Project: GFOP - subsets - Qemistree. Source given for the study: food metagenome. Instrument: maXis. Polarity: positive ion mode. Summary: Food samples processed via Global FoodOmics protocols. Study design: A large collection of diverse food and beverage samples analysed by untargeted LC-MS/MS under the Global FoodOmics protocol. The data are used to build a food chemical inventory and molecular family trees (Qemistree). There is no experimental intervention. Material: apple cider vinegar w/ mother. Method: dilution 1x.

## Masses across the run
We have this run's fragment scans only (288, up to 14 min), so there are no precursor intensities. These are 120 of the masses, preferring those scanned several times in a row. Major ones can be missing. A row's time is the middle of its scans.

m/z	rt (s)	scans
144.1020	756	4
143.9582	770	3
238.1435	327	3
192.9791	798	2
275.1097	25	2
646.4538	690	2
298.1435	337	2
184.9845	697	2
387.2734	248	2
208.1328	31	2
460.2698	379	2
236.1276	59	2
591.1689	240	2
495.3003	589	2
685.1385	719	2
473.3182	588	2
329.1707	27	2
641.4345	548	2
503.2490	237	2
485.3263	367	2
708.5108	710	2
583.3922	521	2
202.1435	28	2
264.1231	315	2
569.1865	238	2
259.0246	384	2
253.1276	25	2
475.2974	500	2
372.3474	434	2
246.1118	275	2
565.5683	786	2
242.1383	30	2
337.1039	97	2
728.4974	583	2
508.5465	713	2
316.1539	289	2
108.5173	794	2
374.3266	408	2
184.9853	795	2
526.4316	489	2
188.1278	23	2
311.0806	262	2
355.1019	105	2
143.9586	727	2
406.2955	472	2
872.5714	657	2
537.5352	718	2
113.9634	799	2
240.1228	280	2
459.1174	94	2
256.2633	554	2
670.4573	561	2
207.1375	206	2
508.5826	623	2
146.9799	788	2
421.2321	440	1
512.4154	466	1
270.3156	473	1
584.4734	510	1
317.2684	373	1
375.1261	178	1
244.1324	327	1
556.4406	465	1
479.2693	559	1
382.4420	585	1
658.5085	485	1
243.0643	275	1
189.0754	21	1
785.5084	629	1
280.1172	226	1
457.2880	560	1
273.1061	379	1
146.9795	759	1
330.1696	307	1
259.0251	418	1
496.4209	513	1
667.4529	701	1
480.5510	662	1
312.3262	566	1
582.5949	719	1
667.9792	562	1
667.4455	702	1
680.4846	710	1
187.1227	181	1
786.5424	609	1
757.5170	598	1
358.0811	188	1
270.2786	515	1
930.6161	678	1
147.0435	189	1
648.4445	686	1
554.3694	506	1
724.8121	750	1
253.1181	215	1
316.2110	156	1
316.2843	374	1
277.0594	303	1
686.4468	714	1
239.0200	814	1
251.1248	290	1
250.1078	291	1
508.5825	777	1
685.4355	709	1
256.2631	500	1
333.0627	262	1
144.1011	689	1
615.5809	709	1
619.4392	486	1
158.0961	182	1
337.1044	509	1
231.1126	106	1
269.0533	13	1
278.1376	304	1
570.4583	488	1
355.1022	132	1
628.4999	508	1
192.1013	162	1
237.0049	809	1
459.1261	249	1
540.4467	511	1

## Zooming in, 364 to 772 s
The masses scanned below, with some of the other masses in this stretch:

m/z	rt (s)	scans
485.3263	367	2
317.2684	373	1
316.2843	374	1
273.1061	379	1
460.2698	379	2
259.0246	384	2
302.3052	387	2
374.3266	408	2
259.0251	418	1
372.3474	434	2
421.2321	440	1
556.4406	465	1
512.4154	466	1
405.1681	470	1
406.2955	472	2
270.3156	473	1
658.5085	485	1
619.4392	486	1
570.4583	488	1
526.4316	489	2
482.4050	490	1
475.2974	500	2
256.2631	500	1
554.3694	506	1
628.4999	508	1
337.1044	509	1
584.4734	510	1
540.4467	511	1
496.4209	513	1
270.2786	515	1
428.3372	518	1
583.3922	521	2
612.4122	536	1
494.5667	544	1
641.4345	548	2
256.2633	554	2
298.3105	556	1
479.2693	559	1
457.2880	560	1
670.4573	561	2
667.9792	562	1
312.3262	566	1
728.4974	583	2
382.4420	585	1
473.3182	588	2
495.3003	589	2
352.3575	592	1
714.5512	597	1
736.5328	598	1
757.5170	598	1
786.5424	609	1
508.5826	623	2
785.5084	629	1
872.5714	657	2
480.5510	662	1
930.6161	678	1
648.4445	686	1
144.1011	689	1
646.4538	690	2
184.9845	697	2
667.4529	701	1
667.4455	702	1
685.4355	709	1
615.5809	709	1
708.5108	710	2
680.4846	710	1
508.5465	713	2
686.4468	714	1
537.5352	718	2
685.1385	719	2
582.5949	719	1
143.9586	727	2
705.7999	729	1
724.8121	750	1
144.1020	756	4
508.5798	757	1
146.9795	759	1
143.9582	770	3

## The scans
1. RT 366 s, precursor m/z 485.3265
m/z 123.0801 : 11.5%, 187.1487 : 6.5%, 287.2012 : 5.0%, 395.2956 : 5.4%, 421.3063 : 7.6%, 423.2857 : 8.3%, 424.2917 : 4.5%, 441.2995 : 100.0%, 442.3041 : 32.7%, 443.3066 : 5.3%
Likely formula C30H44O5 ([M+H]+, ion C30H45O5+).
Fragment ions: 441.2995 C28H41O4+ loss of C2H4O; 395.2956 C27H39O2+ loss of C3H6O3; 287.2012 C19H27O2+ loss of C11H18O3; 187.1487 C14H19+; 123.0801 C8H11O+
Structure candidates for C30H44O5 [M+H]+, most likely first: CC1(C(=O)O)CCC2(C)CCC3(C)C(=CC(=O)C4C5(C)CCC(=O)OC(C)(C)C5CCC43C)C2C1, p=0.09; CC1(C(=O)O)CCC2(C)CCC3(C)C(CC(=O)C4C5(C)C=C(O)C(=O)C(C)(C)C5CCC43C)C2C1, p=0.05; none of these, p=0.86

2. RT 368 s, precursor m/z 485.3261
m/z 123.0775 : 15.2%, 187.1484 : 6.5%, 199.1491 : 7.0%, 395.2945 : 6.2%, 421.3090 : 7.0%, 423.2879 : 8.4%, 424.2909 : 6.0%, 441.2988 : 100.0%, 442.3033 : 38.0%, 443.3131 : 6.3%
Ion formula C30H45O5+; adduct and structure open.
Fragment ions: 443.3131 C28H43O4+ loss of C2H2O; 441.2988 C28H41O4+ loss of C2H4O; 423.2879 C28H39O3+ loss of C2H6O2; 421.3090 C29H41O2+ loss of CH2O2 + H2O; 395.2945 C27H39O2+ loss of C3H6O3; 199.1491 C15H19+; 187.1484 C14H19+
Structure candidates for C30H44O5 [M+H]+, most likely first: CC1(C(=O)O)CCC2(C)CCC3(C)C(=CC(=O)C4C5(C)CCC(=O)OC(C)(C)C5CCC43C)C2C1, p=0.09; CC1(C(=O)O)CCC2(C)CCC3(C)C(CC(=O)C4C5(C)C=C(O)C(=O)C(C)(C)C5CCC43C)C2C1, p=0.05; none of these, p=0.86

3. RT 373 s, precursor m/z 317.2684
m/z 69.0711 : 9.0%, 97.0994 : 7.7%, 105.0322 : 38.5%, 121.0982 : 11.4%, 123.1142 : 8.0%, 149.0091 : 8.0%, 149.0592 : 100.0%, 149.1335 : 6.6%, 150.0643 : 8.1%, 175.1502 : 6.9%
Tentative composition C18H37O4+. The call may need more than this one scan.

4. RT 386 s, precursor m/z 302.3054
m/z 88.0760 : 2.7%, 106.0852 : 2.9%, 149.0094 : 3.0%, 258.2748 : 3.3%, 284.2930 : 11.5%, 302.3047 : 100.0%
Likely formula C18H39NO2 ([M+H]+, ion C18H40NO2+).
Fragment ions: 302.3047 precursor; 284.2930 C18H38NO+ loss of H2O; 106.0852 C4H12NO2+ loss of C14H28; 88.0760 C4H10NO+
Structure candidates for C18H39NO2 [M+H]+, most likely first: 2,2'-(Tetradecylimino)diethanol, CCCCCCCCCCCCCCN(CCO)CCO, p=0.40; none of these, p=0.60

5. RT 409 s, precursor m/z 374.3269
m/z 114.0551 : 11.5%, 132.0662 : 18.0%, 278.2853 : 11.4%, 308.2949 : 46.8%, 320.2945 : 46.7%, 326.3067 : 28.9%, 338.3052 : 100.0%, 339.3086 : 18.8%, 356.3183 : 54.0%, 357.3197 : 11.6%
Likely formula C21H43NO4 ([M+H]+, ion C21H44NO4+).
Fragment ions: 356.3183 C21H42NO3+ loss of H2O; 338.3052 C21H40NO2+ loss of 2 H2O; 326.3067 C20H40NO2+ loss of CH4O2; 320.2945 C21H38NO+ loss of 3 H2O; 308.2949 C20H38NO+; 278.2853 C19H36N+; 132.0662 C5H10NO3+; 114.0551 C5H8NO2+

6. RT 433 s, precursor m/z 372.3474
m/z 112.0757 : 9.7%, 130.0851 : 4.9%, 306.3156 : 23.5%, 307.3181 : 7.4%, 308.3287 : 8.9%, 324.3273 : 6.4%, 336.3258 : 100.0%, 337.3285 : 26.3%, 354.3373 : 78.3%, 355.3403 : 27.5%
Likely formula C22H45NO3 ([M+H]+, ion C22H46NO3+).
Fragment ions: 354.3373 C22H44NO2+ loss of H2O; 336.3258 C22H42NO+ loss of 2 H2O; 324.3273 C21H42NO+ loss of CH4O2; 306.3156 C21H40N+; 112.0757 C6H10NO+

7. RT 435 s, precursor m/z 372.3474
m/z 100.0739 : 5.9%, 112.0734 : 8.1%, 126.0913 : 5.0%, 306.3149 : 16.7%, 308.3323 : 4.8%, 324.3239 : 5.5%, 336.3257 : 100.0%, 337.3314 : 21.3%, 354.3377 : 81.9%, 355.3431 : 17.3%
Likely formula C22H45NO3 ([M+H]+, ion C22H46NO3+).
Fragment ions: 354.3377 C22H44NO2+ loss of H2O; 336.3257 C22H42NO+ loss of 2 H2O; 324.3239 C21H42NO+ loss of CH4O2; 308.3323 C21H42N+ loss of CH2O2 + H2O; 306.3149 C21H40N+; 126.0913 C7H12NO+

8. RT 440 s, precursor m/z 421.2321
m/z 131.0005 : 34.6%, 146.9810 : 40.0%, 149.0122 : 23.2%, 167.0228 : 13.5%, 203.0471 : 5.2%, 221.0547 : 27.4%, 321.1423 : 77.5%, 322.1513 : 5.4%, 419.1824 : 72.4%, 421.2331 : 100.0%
Tri(butoxyethyl)phosphate, CCCCOCCOP(=O)(OCCOCCCC)OCCOCCCC; C18H39O7P, [M+Na]+. No standard was run. Class: Organic phosphoric acids and derivatives.
Fragment ions: 421.2331 precursor; 321.1423 C12H27NaO6P+ loss of C6H12O; 221.0547 C6H15NaO5P+; 146.9810 C2H5NaO4P+
Structure candidates for C18H39O7P [M+Na]+, most likely first: Tri(butoxyethyl)phosphate, CCCCOCCOP(=O)(OCCOCCCC)OCCOCCCC, p=0.91; none of these, p=0.09

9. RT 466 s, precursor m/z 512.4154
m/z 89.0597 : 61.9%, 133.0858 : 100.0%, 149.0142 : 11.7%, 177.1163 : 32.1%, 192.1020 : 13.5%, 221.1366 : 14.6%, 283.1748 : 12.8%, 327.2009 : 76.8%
Likely formula C26H54O8 ([M+NH4]+, ion C26H58NO8+).
Fragment ions: 327.2009 C14H31O8+ loss of C12H27N; 283.1748 C12H27O7+; 192.1020 C11H14NO2+; 133.0858 C6H13O3+; 89.0597 C4H9O2+

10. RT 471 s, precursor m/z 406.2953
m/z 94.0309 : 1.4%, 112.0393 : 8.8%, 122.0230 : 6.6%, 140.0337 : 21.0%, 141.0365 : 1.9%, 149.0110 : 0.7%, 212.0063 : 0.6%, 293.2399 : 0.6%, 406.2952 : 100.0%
Tentative formulas, best first: C24H40NO4+ 0.67. Under C24H40NO4+: fragment formulas: 140.0337 C6H6NO3+, 122.0230 C6H4NO2+, 112.0393 C5H6NO2+.

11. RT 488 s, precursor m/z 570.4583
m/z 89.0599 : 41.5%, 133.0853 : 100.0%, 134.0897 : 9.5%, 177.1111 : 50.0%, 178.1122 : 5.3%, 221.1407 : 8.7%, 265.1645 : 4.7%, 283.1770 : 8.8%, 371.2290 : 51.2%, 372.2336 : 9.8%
Likely formula C29H60O9 ([M+NH4]+, ion C29H64NO9+).
Fragment ions: 371.2290 C16H35O9+ loss of C13H29N; 265.1645 C12H25O6+; 177.1111 C8H17O4+; 133.0853 C6H13O3+; 89.0599 C4H9O2+
Structure candidates for C29H60O9 [M+NH4]+, most likely first: CCCCCCCCCCCC(C)OCCOCCOCCOCCOCCOCCOCCOCCO, p=0.26; CCCCCCCCCCCCCOCCOCCOCCOCCOCCOCCOCCOCCO, p=0.14; CCCCCCCCCCC(CC)OCCOCCOCCOCCOCCOCCOCCOCCO (in silico), p=0.04; CCCCCCC(CCCCCC)OCCOCCOCCOCCOCCOCCOCCOCCO (in silico), p=0.03; none of these, p=0.53

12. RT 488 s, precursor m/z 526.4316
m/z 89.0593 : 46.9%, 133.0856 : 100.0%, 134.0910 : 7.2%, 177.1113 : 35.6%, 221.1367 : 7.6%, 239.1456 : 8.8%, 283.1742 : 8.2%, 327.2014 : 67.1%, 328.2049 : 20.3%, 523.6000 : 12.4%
Likely formula C27H56O8 ([M+NH4]+, ion C27H60NO8+).
Fragment ions: 327.2014 C14H31O8+ loss of C13H29N; 283.1742 C12H27O7+
Structure candidates for C27H56O8 [M+NH4]+, most likely first: CCCCCCCCCCCCCOCCOCCOCCOCCOCCOCCOCCO, p=0.19; CCCCCCCCCCCC(C)OCCOCCOCCOCCOCCOCCOCCO (in silico), p=0.10; none of these, p=0.71

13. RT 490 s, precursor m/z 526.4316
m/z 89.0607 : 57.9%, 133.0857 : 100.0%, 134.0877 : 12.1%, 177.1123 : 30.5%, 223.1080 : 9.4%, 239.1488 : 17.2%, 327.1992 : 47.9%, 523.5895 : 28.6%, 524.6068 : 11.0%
Likely formula C27H56O8 ([M+NH4]+, ion C27H60NO8+).
Fragment ions: 327.1992 C14H31O8+ loss of C13H29N; 239.1488 C10H23O6+
Structure candidates for C27H56O8 [M+NH4]+, most likely first: CCCCCCCCCCCCCOCCOCCOCCOCCOCCOCCOCCO, p=0.19; CCCCCCCCCCCC(C)OCCOCCOCCOCCOCCOCCOCCO (in silico), p=0.10; none of these, p=0.71

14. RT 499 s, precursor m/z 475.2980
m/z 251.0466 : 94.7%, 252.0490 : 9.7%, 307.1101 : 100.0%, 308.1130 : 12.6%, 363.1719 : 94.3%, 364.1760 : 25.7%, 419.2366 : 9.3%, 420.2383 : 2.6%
Likely formula C28H43O4P ([M+H]+, ion C28H44O4P+). Class: Organic phosphoric acids and derivatives.
Fragment ions: 419.2366 C24H36O4P+ loss of C4H8; 363.1719 C20H28O4P+ loss of C8H16; 307.1101 C16H20O4P+ loss of C12H24; 251.0466 C12H12O4P+

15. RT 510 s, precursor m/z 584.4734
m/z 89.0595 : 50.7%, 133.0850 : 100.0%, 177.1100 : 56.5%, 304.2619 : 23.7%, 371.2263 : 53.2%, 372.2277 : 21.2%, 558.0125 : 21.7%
Ion formula C30H66NO9+; adduct and structure open. Class: Organooxygen compounds.
Fragment ions: 371.2263 C16H35O9+; 304.2619 C20H34NO+; 133.0850 C6H13O3+; 89.0595 C4H9O2+

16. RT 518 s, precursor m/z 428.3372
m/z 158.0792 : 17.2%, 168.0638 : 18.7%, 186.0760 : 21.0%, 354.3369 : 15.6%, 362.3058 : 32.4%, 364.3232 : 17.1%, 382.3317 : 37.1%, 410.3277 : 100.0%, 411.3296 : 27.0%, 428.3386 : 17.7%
Ion formula C24H46NO5+; adduct and structure open.
Fragment ions: 428.3386 precursor; 410.3277 C24H44NO4+ loss of H2O; 382.3317 C23H44NO3+ loss of CH2O2; 364.3232 C23H42NO2+ loss of CH2O2 + H2O; 362.3058 C23H40NO2+; 354.3369 C22H44NO2+ loss of C2H2O3; 186.0760 C8H12NO4+

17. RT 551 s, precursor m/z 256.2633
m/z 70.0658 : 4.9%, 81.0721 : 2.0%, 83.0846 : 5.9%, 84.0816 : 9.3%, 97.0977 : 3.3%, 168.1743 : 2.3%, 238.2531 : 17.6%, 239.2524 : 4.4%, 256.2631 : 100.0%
Likely formula C16H33NO ([M+H]+, ion C16H34NO+).
Fragment ions: 256.2631 precursor; 238.2531 C16H32N+ loss of H2O; 168.1743 C11H22N+ loss of C5H12O; 84.0816 C5H10N+ loss of C11H24O; 83.0846 C6H11+ loss of C10H23NO; 70.0658 C4H8N+ loss of C12H26O

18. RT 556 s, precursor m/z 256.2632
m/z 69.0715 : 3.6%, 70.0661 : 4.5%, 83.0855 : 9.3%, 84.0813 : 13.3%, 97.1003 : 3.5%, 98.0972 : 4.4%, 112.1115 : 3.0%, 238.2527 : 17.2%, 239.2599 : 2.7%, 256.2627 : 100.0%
Ion formula C16H34NO+; adduct and structure open. May be an in-source fragment.
Fragment ions: 256.2627 precursor; 238.2527 C16H32N+ loss of H2O; 112.1115 C7H14N+ loss of C9H20O; 98.0972 C6H12N+ loss of C10H22O; 97.1003 C7H13+ loss of C9H21NO; 84.0813 C5H10N+ loss of C11H24O; 83.0855 C6H11+ loss of C10H23NO; 70.0661 C4H8N+ loss of C12H26O

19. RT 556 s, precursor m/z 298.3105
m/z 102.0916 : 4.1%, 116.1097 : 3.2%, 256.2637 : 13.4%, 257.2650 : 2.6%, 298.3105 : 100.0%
Tentatively N-ethylheptadecanamide, CCCCCCCCCCCCCCCCC(=O)NCC or a related isomer (C19H39NO, [M+H]+).
Fragment ions: 298.3105 precursor; 256.2637 C16H34NO+ loss of C3H6; 102.0916 C5H12NO+ loss of C14H28

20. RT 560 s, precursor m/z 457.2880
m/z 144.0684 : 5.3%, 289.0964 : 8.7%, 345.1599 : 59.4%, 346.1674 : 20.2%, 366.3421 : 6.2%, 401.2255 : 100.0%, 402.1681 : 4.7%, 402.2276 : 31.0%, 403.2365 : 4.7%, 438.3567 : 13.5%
Tentative composition C28H42O3P+. A better scan would help confirm this.
Fragment ions: 401.2255 C24H34O3P+ loss of C4H8; 346.1674 C20H27O3P+•; 345.1599 C20H26O3P+ loss of C8H16
Structure candidates for C28H41O3P [M+H]+, most likely first: CC(C)(C)c1cc(C(C)(C)C)c2op(O)oc3c(C(C)(C)C)cc(C(C)(C)C)cc3c2c1, p=0.17; none of these, p=0.83

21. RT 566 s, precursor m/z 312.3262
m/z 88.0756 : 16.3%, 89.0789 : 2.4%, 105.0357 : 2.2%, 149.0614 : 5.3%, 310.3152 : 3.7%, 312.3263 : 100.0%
Ion formula C20H42NO+; adduct and structure open. A better scan would help confirm this.
Fragment ions: 312.3263 precursor; 88.0756 C4H10NO+

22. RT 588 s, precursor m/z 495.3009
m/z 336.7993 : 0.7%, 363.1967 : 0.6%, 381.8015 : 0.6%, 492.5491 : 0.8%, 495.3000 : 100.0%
Ion formula C29H45NaO3P+; adduct and structure open. Another ion of the same compound would help confirm this.

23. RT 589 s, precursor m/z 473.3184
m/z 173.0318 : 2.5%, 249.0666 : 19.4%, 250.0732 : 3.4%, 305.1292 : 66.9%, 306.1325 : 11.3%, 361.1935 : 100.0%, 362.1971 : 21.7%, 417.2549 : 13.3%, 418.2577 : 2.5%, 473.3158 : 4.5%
Likely formula C29H45O3P ([M+H]+, ion C29H46O3P+). Class: Benzene and substituted derivatives.
Fragment ions: 473.3158 precursor; 417.2549 C25H38O3P+ loss of C4H8; 361.1935 C21H30O3P+ loss of C8H16; 305.1292 C17H22O3P+ loss of C12H24; 249.0666 C13H14O3P+
Structure candidates for C29H45O3P [M+H]+, most likely first: CC(C)(C)c1ccc(OP(C)(=O)Oc2ccc(C(C)(C)C)cc2C(C)(C)C)c(C(C)(C)C)c1, p=0.25; bis(2,4-ditert-butylphenyl) methyl phosphite, COP(Oc1ccc(C(C)(C)C)cc1C(C)(C)C)Oc1ccc(C(C)(C)C)cc1C(C)(C)C, p=0.14; Cc1cc(C(C)(C)C)c(OP(O)Oc2ccc(C(C)(C)C)cc2C(C)(C)C)c(C(C)(C)C)c1, p=0.11; none of these, p=0.50

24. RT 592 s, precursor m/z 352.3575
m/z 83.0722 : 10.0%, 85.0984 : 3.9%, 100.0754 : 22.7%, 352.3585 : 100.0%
Ion formula C23H46NO+; adduct and structure open. A better scan would help confirm this.
Fragment ions: 352.3585 precursor; 100.0754 C5H10NO+
Structure candidates for C23H46NO [M]+, most likely first: CCCCCCCCCCCCCCCCCC[N+]1(C)CCCC1=O (in silico), p=0.11; dimethyl-octadecyl-prop-2-enoylazanium, C=CC(=O)[N+](C)(C)CCCCCCCCCCCCCCCCCC, p=0.04; none of these, p=0.85

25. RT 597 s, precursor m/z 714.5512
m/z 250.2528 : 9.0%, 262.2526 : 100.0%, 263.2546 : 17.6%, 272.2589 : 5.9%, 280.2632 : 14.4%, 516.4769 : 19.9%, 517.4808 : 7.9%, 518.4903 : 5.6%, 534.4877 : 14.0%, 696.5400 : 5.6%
Tentatively the lipid HexCer 34:2;O3 (C40H75NO9, [M+H]+).
Fragment ions: 696.5400 C40H74NO8+ loss of H2O; 534.4877 C34H64NO3+ loss of C6H12O6; 518.4903 C34H64NO2+ loss of C6H12O7; 516.4769 C34H62NO2+ loss of C6H14O7; 280.2632 C18H34NO+; 272.2589 C16H34NO2+; 262.2526 C18H32N+; 250.2528 C17H32N+

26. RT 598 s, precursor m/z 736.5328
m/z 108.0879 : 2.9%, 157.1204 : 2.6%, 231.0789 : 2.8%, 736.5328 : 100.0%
Comes out with scan 25, and the two masses fit one molecule, C40H75NO9, as [M+H]+ there and [M+Na]+ here. That would make the ion C40H75NNaO9+.

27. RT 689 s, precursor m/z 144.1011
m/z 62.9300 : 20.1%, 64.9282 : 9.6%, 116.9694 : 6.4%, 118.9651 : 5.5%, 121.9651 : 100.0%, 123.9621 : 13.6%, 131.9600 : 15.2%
Reads as inorganic or metal-containing ion.

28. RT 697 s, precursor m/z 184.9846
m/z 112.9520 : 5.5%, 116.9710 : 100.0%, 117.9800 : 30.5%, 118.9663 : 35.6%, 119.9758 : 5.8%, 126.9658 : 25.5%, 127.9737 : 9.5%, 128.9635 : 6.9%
Reads as inorganic or metal-containing ion.

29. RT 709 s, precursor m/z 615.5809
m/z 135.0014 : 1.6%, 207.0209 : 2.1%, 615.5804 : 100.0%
Reads as inorganic or metal-containing ion. A better scan would help confirm this.

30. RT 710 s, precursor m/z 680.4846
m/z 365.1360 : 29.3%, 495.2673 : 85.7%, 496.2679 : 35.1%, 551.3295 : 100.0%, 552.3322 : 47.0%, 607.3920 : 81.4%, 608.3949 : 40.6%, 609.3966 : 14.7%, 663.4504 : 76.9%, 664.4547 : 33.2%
[M+NH4]+ of C42H63O4P, probably Tris(2,4-di-tert-butylphenyl)phosphate, CC(C)(C)c1ccc(OP(=O)(Oc2ccc(C(C)(C)C)cc2C(C)(C)C)Oc2ccc(C(C)(C)C)cc2C(C)(C)C)c(C(C)(C)C)c1. Class: Organic phosphoric acids and derivatives.
Fragment ions: 663.4504 C42H64O4P+ loss of NH3; 607.3920 C38H56O4P+ loss of C4H11N; 551.3295 C34H48O4P+ loss of C8H19N; 495.2673 C30H40O4P+ loss of C12H27N
Structure candidates for C42H63O4P [M+NH4]+, most likely first: Tris(2,4-di-tert-butylphenyl)phosphate, CC(C)(C)c1ccc(OP(=O)(Oc2ccc(C(C)(C)C)cc2C(C)(C)C)Oc2ccc(C(C)(C)C)cc2C(C)(C)C)c(C(C)(C)C)c1, p=0.82; none of these, p=0.18

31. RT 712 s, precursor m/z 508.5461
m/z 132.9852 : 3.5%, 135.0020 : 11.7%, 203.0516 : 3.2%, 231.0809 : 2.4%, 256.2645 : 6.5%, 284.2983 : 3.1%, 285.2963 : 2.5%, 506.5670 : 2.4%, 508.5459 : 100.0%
Tentative composition C34H70NO+.

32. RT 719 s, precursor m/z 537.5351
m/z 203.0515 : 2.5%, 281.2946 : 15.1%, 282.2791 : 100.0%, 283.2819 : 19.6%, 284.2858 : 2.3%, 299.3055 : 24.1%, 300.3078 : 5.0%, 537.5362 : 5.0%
Tentatively N-[2-(hexadecanoylamino)ethyl]hexadecanamide, CCCCCCCCCCCCCCCC(=O)NCCNC(=O)CCCCCCCCCCCCCCC or a related isomer (C34H68N2O2, [M+H]+). Class: Fatty Acyls.
Fragment ions: 537.5362 precursor; 299.3055 C18H39N2O+; 282.2791 C18H36NO+; 281.2946 C18H37N2+

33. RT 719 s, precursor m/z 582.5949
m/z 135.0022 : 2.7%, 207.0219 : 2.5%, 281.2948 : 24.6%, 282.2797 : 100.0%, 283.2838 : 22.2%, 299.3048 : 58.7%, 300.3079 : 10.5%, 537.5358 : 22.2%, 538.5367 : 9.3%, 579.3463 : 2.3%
[M+NH4]+ of C36H72N2O2; probably N-[2-(hexadecanoylamino)ethyl]octadecanamide, CCCCCCCCCCCCCCCCCC(=O)NCCNC(=O)CCCCCCCCCCCCCCC or a near isomer.
Fragment ions: 537.5358 C34H69N2O2+ loss of C2H7N; 299.3048 C18H39N2O+; 282.2797 C18H36NO+; 281.2948 C18H37N2+

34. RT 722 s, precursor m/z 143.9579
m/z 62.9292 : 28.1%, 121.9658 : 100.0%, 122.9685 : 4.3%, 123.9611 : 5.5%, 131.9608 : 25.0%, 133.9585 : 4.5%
Reads as inorganic or metal-containing ion.

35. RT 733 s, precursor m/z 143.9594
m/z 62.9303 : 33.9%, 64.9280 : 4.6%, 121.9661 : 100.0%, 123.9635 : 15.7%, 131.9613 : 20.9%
Reads as inorganic or metal-containing ion.

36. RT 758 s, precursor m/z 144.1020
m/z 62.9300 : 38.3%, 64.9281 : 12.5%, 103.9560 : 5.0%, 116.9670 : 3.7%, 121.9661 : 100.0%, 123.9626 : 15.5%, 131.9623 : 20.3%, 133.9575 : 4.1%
Reads as inorganic or metal-containing ion.

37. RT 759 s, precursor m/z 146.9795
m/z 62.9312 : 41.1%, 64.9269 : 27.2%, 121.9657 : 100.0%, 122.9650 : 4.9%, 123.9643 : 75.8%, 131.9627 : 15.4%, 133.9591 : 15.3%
Reads as inorganic or metal-containing ion.

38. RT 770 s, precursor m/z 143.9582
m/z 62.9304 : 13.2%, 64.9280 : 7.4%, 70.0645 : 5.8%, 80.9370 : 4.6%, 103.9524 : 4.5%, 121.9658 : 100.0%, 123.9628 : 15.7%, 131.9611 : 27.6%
Reads as inorganic or metal-containing ion.

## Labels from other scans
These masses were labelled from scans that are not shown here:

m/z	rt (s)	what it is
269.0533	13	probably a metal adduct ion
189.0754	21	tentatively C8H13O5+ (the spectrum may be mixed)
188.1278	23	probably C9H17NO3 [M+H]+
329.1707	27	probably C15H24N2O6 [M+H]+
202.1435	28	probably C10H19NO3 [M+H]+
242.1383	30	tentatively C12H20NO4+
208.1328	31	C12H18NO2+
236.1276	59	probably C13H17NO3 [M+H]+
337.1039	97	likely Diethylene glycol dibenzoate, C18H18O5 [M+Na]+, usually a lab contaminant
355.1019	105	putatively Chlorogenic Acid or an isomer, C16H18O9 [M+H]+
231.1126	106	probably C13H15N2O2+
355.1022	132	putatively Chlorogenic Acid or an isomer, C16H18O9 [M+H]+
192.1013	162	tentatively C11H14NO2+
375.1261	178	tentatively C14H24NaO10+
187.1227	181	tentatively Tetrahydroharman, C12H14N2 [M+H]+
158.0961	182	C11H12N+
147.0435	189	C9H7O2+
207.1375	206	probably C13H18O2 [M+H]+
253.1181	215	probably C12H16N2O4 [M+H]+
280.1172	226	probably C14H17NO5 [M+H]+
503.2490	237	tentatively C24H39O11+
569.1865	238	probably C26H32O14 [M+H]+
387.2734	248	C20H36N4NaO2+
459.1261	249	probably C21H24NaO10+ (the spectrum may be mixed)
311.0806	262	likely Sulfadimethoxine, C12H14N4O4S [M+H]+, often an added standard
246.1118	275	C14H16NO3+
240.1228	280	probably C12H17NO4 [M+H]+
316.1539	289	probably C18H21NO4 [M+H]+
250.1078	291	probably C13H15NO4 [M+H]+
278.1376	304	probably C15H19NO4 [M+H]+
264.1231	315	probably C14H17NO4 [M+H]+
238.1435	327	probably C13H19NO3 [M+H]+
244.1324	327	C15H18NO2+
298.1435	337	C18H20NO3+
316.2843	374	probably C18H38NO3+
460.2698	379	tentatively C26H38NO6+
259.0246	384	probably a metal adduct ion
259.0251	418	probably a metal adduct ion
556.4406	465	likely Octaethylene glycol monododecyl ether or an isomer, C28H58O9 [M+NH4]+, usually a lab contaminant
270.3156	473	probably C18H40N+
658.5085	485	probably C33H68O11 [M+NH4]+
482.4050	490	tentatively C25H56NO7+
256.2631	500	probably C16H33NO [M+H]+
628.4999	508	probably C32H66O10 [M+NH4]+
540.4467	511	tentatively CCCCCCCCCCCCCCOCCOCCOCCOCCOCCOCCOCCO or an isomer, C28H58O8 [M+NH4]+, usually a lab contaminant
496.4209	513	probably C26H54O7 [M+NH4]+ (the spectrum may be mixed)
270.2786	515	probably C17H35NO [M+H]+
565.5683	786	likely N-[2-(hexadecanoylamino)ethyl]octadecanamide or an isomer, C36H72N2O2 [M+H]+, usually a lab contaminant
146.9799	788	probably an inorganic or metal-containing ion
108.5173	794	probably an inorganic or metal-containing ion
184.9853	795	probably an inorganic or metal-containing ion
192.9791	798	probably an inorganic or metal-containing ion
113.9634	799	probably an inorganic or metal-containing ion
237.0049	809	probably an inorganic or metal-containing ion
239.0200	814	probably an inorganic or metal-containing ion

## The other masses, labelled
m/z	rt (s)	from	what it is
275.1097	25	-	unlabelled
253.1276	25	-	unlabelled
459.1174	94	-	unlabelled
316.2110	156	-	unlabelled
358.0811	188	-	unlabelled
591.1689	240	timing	probably [M+Na]+ of the molecule that gives 569.1865 (C26H32O14)
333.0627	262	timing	probably [M+Na]+ of the molecule that gives 311.0806 (likely Sulfadimethoxine), often an added standard
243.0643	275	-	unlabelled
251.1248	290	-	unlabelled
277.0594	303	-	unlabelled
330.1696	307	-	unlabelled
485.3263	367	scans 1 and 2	probably C30H44O5 [M+H]+
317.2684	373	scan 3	tentatively C18H37O4+
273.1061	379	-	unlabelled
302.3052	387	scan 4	probably C18H39NO2 [M+H]+
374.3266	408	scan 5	probably C21H43NO4 [M+H]+
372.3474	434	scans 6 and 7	probably C22H45NO3 [M+H]+
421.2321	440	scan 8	Tri(butoxyethyl)phosphate, C18H39O7P [M+Na]+, usually a lab contaminant
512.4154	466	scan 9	probably C26H54O8 [M+NH4]+
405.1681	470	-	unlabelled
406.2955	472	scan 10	unlabelled
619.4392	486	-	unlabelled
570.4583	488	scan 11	probably C29H60O9 [M+NH4]+
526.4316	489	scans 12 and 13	probably C27H56O8 [M+NH4]+
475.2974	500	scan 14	probably C28H43O4P [M+H]+
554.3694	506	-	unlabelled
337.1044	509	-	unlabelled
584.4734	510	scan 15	C30H66NO9+
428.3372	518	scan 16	C24H46NO5+
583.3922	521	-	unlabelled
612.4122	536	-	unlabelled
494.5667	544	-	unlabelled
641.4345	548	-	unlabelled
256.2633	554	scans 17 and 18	probably C16H33NO [M+H]+
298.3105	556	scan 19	tentatively N-ethylheptadecanamide or an isomer, C19H39NO [M+H]+, usually a lab contaminant
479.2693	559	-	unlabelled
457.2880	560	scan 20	tentatively C28H42O3P+
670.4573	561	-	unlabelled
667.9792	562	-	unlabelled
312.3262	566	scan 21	probably C20H42NO+
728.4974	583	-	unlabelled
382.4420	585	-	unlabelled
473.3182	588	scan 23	probably C29H45O3P [M+H]+
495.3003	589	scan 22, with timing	probably [M+Na]+ of the molecule that gives 473.3182 (C29H45O3P)
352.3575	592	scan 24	probably C23H46NO+
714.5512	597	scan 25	tentatively HexCer 34:2;O3, C40H75NO9 [M+H]+
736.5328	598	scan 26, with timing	probably [M+Na]+ of the molecule that gives 714.5512 (tentatively HexCer 34:2;O3)
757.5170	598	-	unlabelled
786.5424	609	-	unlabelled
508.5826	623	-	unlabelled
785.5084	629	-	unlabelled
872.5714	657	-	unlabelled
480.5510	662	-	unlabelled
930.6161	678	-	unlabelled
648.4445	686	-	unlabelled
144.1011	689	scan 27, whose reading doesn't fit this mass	unlabelled
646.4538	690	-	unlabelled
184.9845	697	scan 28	probably an inorganic or metal-containing ion
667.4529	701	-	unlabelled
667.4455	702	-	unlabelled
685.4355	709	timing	probably [M+Na]+ of the molecule that gives 680.4846 (likely Tris(2,4-di-tert-butylphenyl)phosphate), usually a lab contaminant
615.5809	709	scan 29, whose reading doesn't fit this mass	unlabelled
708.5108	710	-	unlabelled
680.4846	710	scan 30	likely Tris(2,4-di-tert-butylphenyl)phosphate, C42H63O4P [M+NH4]+, usually a lab contaminant
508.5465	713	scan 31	tentatively C34H70NO+
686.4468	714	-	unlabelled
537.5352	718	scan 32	tentatively N-[2-(hexadecanoylamino)ethyl]hexadecanamide or an isomer, C34H68N2O2 [M+H]+, usually a lab contaminant
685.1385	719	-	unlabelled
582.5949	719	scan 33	likely N-[2-(hexadecanoylamino)ethyl]octadecanamide or an isomer, C36H72N2O2 [M+NH4]+, usually a lab contaminant
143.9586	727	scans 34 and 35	probably an inorganic or metal-containing ion
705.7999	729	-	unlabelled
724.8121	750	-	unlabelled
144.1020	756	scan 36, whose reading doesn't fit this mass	unlabelled
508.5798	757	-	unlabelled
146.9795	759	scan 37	probably an inorganic or metal-containing ion
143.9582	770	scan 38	probably an inorganic or metal-containing ion
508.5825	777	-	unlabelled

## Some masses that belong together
- At 238 s, 2 masses probably come from one molecule, C26H32O14: 569.1865 [M+H]+ and 591.1689 [M+Na]+.
- At 262 s, 2 masses probably come from one molecule, likely Sulfadimethoxine (C12H14N4O4S), often an added standard: 311.0806 [M+H]+ and 333.0627 [M+Na]+.
- At 588 s, 2 masses probably come from one molecule, C29H45O3P: 473.3182 [M+H]+ and 495.3003 [M+Na]+.
- At 597 s, 2 masses probably come from one molecule, tentatively HexCer 34:2;O3 (C40H75NO9): 714.5512 [M+H]+ and 736.5328 [M+Na]+.
- At 710 s, 2 masses probably come from one molecule, likely Tris(2,4-di-tert-butylphenyl)phosphate (C42H63O4P), usually a lab contaminant: 680.4846 [M+NH4]+ and 685.4355 [M+Na]+.